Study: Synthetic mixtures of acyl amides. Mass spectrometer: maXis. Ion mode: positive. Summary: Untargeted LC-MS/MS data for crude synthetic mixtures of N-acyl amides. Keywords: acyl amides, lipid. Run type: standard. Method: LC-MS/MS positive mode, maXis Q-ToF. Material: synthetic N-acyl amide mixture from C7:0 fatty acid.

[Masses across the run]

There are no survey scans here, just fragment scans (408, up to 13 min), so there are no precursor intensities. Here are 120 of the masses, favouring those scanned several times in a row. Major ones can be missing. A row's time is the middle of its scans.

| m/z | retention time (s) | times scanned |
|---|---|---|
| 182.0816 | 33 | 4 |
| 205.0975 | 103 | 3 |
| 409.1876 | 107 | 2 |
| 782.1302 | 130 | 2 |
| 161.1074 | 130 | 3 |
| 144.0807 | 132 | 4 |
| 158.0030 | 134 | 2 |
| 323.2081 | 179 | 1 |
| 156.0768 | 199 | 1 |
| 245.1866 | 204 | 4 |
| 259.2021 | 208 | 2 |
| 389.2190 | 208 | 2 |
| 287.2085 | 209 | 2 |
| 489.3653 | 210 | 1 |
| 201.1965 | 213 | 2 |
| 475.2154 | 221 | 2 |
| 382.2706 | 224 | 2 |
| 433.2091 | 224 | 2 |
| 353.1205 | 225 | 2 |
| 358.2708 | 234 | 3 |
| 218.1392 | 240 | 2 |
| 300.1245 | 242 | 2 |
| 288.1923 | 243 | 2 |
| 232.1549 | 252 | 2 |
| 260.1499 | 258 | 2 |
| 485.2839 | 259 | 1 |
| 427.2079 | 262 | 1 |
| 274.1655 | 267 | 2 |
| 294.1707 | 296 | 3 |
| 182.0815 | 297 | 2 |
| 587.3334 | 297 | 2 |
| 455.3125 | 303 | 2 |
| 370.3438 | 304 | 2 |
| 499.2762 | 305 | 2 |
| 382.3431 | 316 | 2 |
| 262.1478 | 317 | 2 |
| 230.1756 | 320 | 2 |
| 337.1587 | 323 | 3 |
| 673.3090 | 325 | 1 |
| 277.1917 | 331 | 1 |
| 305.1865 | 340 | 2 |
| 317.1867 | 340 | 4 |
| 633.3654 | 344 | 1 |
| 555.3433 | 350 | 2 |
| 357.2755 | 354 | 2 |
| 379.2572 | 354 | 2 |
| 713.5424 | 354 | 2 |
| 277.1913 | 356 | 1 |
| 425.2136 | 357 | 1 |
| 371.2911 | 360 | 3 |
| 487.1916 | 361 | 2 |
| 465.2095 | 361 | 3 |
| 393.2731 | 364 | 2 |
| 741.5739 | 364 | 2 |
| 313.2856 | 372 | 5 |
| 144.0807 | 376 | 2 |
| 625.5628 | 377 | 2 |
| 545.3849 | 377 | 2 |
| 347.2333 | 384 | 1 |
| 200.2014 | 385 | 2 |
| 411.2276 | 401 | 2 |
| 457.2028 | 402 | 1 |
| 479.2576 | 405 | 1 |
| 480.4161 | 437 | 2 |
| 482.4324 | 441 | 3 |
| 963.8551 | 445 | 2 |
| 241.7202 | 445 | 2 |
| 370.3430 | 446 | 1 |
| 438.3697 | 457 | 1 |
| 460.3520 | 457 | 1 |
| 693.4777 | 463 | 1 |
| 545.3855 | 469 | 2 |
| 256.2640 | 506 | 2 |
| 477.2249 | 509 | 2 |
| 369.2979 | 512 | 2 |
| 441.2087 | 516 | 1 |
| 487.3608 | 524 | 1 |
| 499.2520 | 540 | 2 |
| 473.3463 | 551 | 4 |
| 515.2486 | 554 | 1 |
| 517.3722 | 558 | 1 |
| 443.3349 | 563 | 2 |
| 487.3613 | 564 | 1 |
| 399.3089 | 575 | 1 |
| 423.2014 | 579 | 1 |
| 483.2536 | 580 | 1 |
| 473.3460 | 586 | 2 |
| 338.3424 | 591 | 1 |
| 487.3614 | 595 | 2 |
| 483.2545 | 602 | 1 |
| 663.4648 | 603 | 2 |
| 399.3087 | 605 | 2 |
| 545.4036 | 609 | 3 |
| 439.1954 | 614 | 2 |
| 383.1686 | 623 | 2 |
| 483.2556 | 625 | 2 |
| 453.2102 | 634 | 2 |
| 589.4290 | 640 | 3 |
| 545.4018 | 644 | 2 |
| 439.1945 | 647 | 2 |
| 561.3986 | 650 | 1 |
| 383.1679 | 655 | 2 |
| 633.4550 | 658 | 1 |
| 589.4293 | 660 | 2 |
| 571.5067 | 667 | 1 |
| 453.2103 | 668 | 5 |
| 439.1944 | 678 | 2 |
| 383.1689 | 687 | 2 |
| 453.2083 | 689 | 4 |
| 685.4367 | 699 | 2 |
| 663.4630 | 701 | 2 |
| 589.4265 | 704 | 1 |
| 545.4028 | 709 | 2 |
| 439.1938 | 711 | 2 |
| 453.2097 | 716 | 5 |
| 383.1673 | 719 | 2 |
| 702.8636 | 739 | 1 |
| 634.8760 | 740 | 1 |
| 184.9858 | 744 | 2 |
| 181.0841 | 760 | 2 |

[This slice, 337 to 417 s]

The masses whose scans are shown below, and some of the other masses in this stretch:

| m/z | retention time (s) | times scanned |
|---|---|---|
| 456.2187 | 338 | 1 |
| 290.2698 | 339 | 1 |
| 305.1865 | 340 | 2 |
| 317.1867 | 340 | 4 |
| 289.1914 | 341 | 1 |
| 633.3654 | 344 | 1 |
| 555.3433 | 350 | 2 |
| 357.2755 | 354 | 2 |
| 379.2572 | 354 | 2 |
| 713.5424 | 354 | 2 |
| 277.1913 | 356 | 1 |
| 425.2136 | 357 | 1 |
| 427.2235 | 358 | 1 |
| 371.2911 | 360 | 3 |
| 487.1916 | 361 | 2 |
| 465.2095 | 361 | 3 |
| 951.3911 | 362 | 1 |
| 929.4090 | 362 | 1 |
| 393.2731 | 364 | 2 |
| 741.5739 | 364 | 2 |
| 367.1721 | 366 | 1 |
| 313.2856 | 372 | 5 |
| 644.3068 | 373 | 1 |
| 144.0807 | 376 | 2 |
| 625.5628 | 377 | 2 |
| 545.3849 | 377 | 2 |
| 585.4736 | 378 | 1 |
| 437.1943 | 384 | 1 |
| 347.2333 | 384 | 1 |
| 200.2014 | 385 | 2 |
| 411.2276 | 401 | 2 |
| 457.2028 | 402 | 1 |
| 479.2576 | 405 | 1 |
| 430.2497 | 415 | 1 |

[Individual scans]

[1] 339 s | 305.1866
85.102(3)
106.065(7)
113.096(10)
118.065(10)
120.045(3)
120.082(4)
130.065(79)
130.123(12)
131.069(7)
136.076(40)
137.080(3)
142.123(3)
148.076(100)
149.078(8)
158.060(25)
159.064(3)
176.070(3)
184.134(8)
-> C17H25N2O3+; most likely C17H24N2O3 as [M+H]+. No structure assigned.
Structure candidates for C17H24N2O3 [M+H]+, most likely first:
  0.14 CCCCCCC(=O)NCCC(=O)c1ccccc1NC=O (in silico)
  0.86 something else
Peak assignments:
  184.134 C10H18NO2+
  158.060 C10H8NO+
  148.076 C9H10NO+
  136.076 C8H10NO+
  130.123 C7H16NO+
  130.065 C9H8N+
  120.082 C8H10N+
  118.065 C8H8N+
  113.096 C7H13O+
  106.065 C7H8N+

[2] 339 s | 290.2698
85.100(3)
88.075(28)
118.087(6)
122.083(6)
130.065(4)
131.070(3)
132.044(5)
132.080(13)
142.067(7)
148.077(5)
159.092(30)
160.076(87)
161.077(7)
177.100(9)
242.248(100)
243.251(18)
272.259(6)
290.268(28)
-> Ion formula probably C16H36NO3+.

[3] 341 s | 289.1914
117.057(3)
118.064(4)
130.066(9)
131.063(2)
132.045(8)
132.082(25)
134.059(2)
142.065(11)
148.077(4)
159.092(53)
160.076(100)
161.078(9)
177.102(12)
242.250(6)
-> C17H25N2O2+; most likely C17H24N2O2 as [M+H]+. No structure assigned. Class: Indoles and derivatives.
Peak assignments:
  177.102 C10H13N2O+
  160.076 C10H10NO+
  159.092 C10H11N2+
  142.065 C10H8N+
  132.082 C9H10N+
  132.045 C8H6NO+
  130.066 C9H8N+

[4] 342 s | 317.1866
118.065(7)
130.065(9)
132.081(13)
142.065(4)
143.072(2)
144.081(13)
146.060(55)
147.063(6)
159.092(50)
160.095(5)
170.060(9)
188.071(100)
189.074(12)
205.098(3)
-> The ion is C18H25N2O3+. Class: Carboxylic acids and derivatives.
Peak assignments:
  188.071 C11H10NO2+
  170.060 C11H8NO+
  159.092 C10H11N2+
  146.060 C9H8NO+
  144.081 C10H10N+
  142.065 C10H8N+
  132.081 C9H10N+
  130.065 C9H8N+
  118.065 C8H8N+

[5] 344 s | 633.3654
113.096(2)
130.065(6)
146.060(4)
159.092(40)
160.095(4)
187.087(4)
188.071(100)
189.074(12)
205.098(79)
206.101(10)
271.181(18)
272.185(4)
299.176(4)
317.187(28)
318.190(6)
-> The ion is C36H49N4O6+.
Structure candidates for C18H24N2O3 [2M+H]+, most likely first:
  0.13 Trp-C7:0, CCCCCCC(=O)NC(Cc1c[nH]c2ccccc12)C(=O)O (in silico)
  0.06 CC(C)C(C)CC(=O)NC(Cc1c[nH]c2ccccc12)C(=O)O
  0.03 CC(C)CCCC(=O)NC(Cc1c[nH]c2ccccc12)C(=O)O (in silico)
  0.78 something else
Peak assignments:
  317.187 C18H25N2O3+
  299.176 C18H23N2O2+
  271.181 C17H23N2O+
  205.098 C11H13N2O2+
  188.071 C11H10NO2+
  159.092 C10H11N2+
  146.060 C9H8NO+
  130.065 C9H8N+

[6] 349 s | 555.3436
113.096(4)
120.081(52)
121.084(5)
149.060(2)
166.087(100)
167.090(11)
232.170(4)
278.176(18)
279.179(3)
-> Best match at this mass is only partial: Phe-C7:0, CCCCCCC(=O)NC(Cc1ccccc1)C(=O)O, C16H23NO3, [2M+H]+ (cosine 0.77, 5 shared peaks). Small ions: 166.087 C9H12NO2+, 120.081 C8H10N+.

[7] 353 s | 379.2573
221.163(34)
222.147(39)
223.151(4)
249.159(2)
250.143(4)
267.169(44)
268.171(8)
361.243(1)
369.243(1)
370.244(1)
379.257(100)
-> Tentatively 2,5-bis(heptanoylamino)pentanoic acid, CCCCCCC(=O)NCCCC(NC(=O)CCCCCC)C(=O)O (C19H36N2O4, [M+Na]+). Class: Carboxylic acids and derivatives.
Structure candidates for C19H36N2O4 [M+Na]+, most likely first:
  0.65 2,5-bis(heptanoylamino)pentanoic acid, CCCCCCC(=O)NCCCC(NC(=O)CCCCCC)C(=O)O
  0.35 something else
Peak assignments:
  379.257 precursor
  267.169 C12H24N2NaO3+
  222.147 C11H21NNaO2+
  221.163 C11H22N2NaO+

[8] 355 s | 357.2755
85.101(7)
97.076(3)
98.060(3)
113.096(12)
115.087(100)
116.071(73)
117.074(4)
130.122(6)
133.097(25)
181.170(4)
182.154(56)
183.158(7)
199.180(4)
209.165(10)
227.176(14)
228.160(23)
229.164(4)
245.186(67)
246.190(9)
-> Comes out with scan 7, and the two masses fit one molecule, C19H36N2O4, as [M+Na]+ there and [M+H]+ here. Tentatively 2,5-bis(heptanoylamino)pentanoic acid, CCCCCCC(=O)NCCCC(NC(=O)CCCCCC)C(=O)O (C19H36N2O4, [M+H]+). Class: Carboxylic acids and derivatives.
Structure candidates for C19H36N2O4 [M+H]+, most likely first:
  0.65 2,5-bis(heptanoylamino)pentanoic acid, CCCCCCC(=O)NCCCC(NC(=O)CCCCCC)C(=O)O
  0.07 5-amino-2-[di(heptanoyl)amino]pentanoic acid, CCCCCCC(=O)N(C(=O)CCCCCC)C(CCCN)C(=O)O
  0.28 something else
Peak assignments:
  245.186 C12H25N2O3+
  228.160 C12H22NO3+
  227.176 C12H23N2O2+
  209.165 C12H21N2O+
  199.180 C11H23N2O+
  182.154 C11H20NO+
  181.170 C11H21N2+
  133.097 C5H13N2O2+
  130.122 C7H16NO+
  116.071 C5H10NO2+
  115.087 C5H11N2O+
  113.096 C7H13O+
  85.101 C6H13+

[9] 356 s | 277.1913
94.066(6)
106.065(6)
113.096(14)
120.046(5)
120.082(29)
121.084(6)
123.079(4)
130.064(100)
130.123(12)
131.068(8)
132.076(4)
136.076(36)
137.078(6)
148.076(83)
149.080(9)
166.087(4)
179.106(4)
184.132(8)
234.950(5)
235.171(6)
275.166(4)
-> Ion formula probably C16H25N2O2+.
Peak assignments:
  148.076 C9H10NO+
  136.076 C8H10NO+
  130.123 C7H16NO+
  130.064 C9H8N+
  113.096 C7H13O+
  106.065 C7H8N+
  94.066 C6H8N+

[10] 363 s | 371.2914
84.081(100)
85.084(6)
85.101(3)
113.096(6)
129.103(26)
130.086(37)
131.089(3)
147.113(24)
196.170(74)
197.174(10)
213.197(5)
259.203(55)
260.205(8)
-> The ion is C20H39N2O4+. Class: Carboxylic acids and derivatives.
Peak assignments:
  259.203 C13H27N2O3+
  213.197 C12H25N2O+
  196.170 C12H22NO+
  147.113 C6H15N2O2+
  130.086 C6H12NO2+
  129.103 C6H13N2O+
  113.096 C7H13O+
  84.081 C5H10N+

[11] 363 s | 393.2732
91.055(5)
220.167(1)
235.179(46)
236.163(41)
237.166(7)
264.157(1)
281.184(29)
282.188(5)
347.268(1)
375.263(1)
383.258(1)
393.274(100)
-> C20H38N2NaO4+; most likely C20H38N2O4 as [M+Na]+. No structure assigned. Class: Carboxylic acids and derivatives.
Structure candidates for C20H38N2O4 [M+Na]+, most likely first:
  0.19 CCCCCCC(=O)NCCCCC(NC(=O)CCCCCC)C(=O)O (in silico)
  0.81 something else
Peak assignments:
  393.274 precursor
  281.184 C13H26N2NaO3+
  236.163 C12H23NNaO2+
  235.179 C12H24N2NaO+
  91.055 C7H7+

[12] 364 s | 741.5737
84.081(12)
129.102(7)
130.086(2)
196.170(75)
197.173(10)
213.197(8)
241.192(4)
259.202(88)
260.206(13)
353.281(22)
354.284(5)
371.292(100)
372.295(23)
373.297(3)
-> Comes out with scan 11, and together they fit one molecule, C20H38N2O4, as [M+Na]+ there and [2M+H]+ here. Without that clue: The ion at 371.292 would be the monomer if this is a proton-bound dimer. Small ions: 129.102 C6H13N2O+, 84.081 C5H10N+.

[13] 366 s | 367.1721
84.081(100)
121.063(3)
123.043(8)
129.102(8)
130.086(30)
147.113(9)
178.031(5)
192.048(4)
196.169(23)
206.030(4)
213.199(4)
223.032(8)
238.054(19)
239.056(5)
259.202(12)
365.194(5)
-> Formula candidates: C14H27N2O9+, score 0.52. If right, neutral C14H26N2O9, [M+H]+. If C14H27N2O9+: assigned product ions: 147.113 C6H15N2O2+, 130.086 C6H12NO2+, 129.102 C6H13N2O+, 84.081 C5H10N+.

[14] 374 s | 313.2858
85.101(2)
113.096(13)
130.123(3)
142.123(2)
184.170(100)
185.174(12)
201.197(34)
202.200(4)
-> Tentatively N-[4-(heptanoylamino)butyl]heptanamide, CCCCCCC(=O)NCCCCNC(=O)CCCCCC (C18H36N2O2, [M+H]+).
Structure candidates for C18H36N2O2 [M+H]+, most likely first:
  0.65 N-[4-(heptanoylamino)butyl]heptanamide, CCCCCCC(=O)NCCCCNC(=O)CCCCCC
  0.35 something else
Peak assignments:
  201.197 C11H25N2O+
  184.170 C11H22NO+
  113.096 C7H13O+

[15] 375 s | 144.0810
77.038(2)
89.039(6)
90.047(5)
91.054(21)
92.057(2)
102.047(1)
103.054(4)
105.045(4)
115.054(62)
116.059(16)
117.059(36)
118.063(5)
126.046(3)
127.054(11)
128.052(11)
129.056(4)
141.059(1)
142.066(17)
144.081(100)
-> The ion is C10H10N+. Class: Indoles and derivatives.
Peak assignments:
  144.081 precursor
  127.054 C10H7+
  115.054 C9H7+
  103.054 C8H7+
  91.054 C7H7+
  89.039 C7H5+

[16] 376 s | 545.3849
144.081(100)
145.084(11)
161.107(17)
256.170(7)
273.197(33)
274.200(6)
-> C7:0 Tryptamine, C17H24N2O, [2M+H]+, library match (level 2). SMILES c12ccccc1[nH]cc2CCNC(=O)CCCCCC.
Peak assignments:
  273.197 C17H25N2O+
  256.170 C17H22NO+
  161.107 C10H13N2+ (piece *NCCc1c[nH]c2ccccc12)
  144.081 C10H10N+ (piece *CCc1c[nH]c2ccccc12)

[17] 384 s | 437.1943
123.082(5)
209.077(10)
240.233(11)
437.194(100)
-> The ion is C24H30NaO6+. Another ion of the same compound would help confirm this.

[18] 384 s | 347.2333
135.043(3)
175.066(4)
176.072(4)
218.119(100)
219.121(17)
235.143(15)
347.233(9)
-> Ion formula probably C20H31N2O3+. A better scan would help confirm this.

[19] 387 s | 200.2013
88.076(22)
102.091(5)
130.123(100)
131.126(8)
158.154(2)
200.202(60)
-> C12H26NO+; most likely C12H25NO as [M+H]+. No structure assigned.
Structure candidates for C12H25NO [M+H]+, most likely first:
  0.09 N-(2-methylbutyl)heptanamide, CCCCCCC(=O)NCC(C)CC
  0.07 3-methylbutan-1-amine heptanoyl chloride, CCCCCCC(=O)NCCC(C)C
  0.04 amylamine-C7:0, CCCCCCC(=O)NCCCCC
  0.80 something else
Peak assignments:
  200.202 precursor
  130.123 C7H16NO+
  102.091 C5H12NO+
  88.076 C4H10NO+

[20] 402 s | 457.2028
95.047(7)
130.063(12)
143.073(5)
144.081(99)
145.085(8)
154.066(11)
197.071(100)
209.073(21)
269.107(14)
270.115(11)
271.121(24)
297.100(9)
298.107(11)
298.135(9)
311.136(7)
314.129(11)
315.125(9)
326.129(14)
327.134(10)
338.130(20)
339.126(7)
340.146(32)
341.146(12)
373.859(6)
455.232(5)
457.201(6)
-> Ion formula probably C30H25N4O+.
Peak assignments:
  457.201 precursor
  338.130 C22H16N3O+
  326.129 C21H16N3O+
  315.125 C19H15N4O+
  314.129 C20H16N3O+
  270.115 C19H14N2+•
  269.107 C19H13N2+
  197.071 C12H9N2O+
  144.081 C10H10N+

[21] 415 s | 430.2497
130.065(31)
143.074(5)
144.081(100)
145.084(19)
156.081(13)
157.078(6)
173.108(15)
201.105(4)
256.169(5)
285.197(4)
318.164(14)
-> Small ions: 173.108 C11H13N2+, 156.081 C11H10N+, 144.081 C10H10N+, 130.065 C9H8N+.

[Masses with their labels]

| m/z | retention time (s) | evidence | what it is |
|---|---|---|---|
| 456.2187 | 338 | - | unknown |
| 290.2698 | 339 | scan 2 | tentatively C16H36NO3+ |
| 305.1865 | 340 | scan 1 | probably C17H24N2O3 [M+H]+ |
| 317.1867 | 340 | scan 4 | C18H25N2O3+ |
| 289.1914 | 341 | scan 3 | probably C17H24N2O2 [M+H]+ |
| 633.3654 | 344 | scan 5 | C36H49N4O6+ |
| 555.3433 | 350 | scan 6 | unknown |
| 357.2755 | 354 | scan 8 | tentatively 2,5-bis(heptanoylamino)pentanoic acid, C19H36N2O4 [M+H]+ |
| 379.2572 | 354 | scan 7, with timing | probably [M+Na]+ of the molecule that gives 357.2755 (tentatively 2,5-bis(heptanoylamino)pentanoic acid) |
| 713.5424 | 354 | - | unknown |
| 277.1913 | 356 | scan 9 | tentatively C16H25N2O2+ |
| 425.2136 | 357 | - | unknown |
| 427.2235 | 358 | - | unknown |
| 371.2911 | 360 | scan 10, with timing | probably [M+H]+ of the molecule that gives 393.2731 (C20H38N2O4) |
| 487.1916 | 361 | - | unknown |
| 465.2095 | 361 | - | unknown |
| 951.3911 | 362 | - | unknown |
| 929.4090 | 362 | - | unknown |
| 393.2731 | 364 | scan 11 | probably C20H38N2O4 [M+Na]+ |
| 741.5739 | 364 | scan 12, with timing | probably [2M+H]+ of the molecule that gives 393.2731 (C20H38N2O4) |
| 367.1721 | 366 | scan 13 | unknown |
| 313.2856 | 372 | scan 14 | tentatively N-[4-(heptanoylamino)butyl]heptanamide, C18H36N2O2 [M+H]+ |
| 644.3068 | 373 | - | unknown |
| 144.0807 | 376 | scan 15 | C10H10N+ |
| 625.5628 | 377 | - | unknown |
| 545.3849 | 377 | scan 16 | putatively C7:0 Tryptamine, C17H24N2O [2M+H]+ |
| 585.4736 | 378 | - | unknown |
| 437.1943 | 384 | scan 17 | probably C24H30NaO6+ |
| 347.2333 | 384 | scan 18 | tentatively C20H31N2O3+ |
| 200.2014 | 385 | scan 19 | probably C12H25NO [M+H]+ |
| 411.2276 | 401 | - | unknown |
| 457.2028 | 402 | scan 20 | tentatively C30H25N4O+ |
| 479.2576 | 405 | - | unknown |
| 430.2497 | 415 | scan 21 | unknown |

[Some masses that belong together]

- At 354 s, 2 masses probably come from one molecule, tentatively 2,5-bis(heptanoylamino)pentanoic acid (C19H36N2O4): 357.2755 [M+H]+ and 379.2572 [M+Na]+.
- At 364 s, 3 masses probably come from one molecule, C20H38N2O4: 393.2731 [M+Na]+, 371.2911 [M+H]+ and 741.5739 [2M+H]+.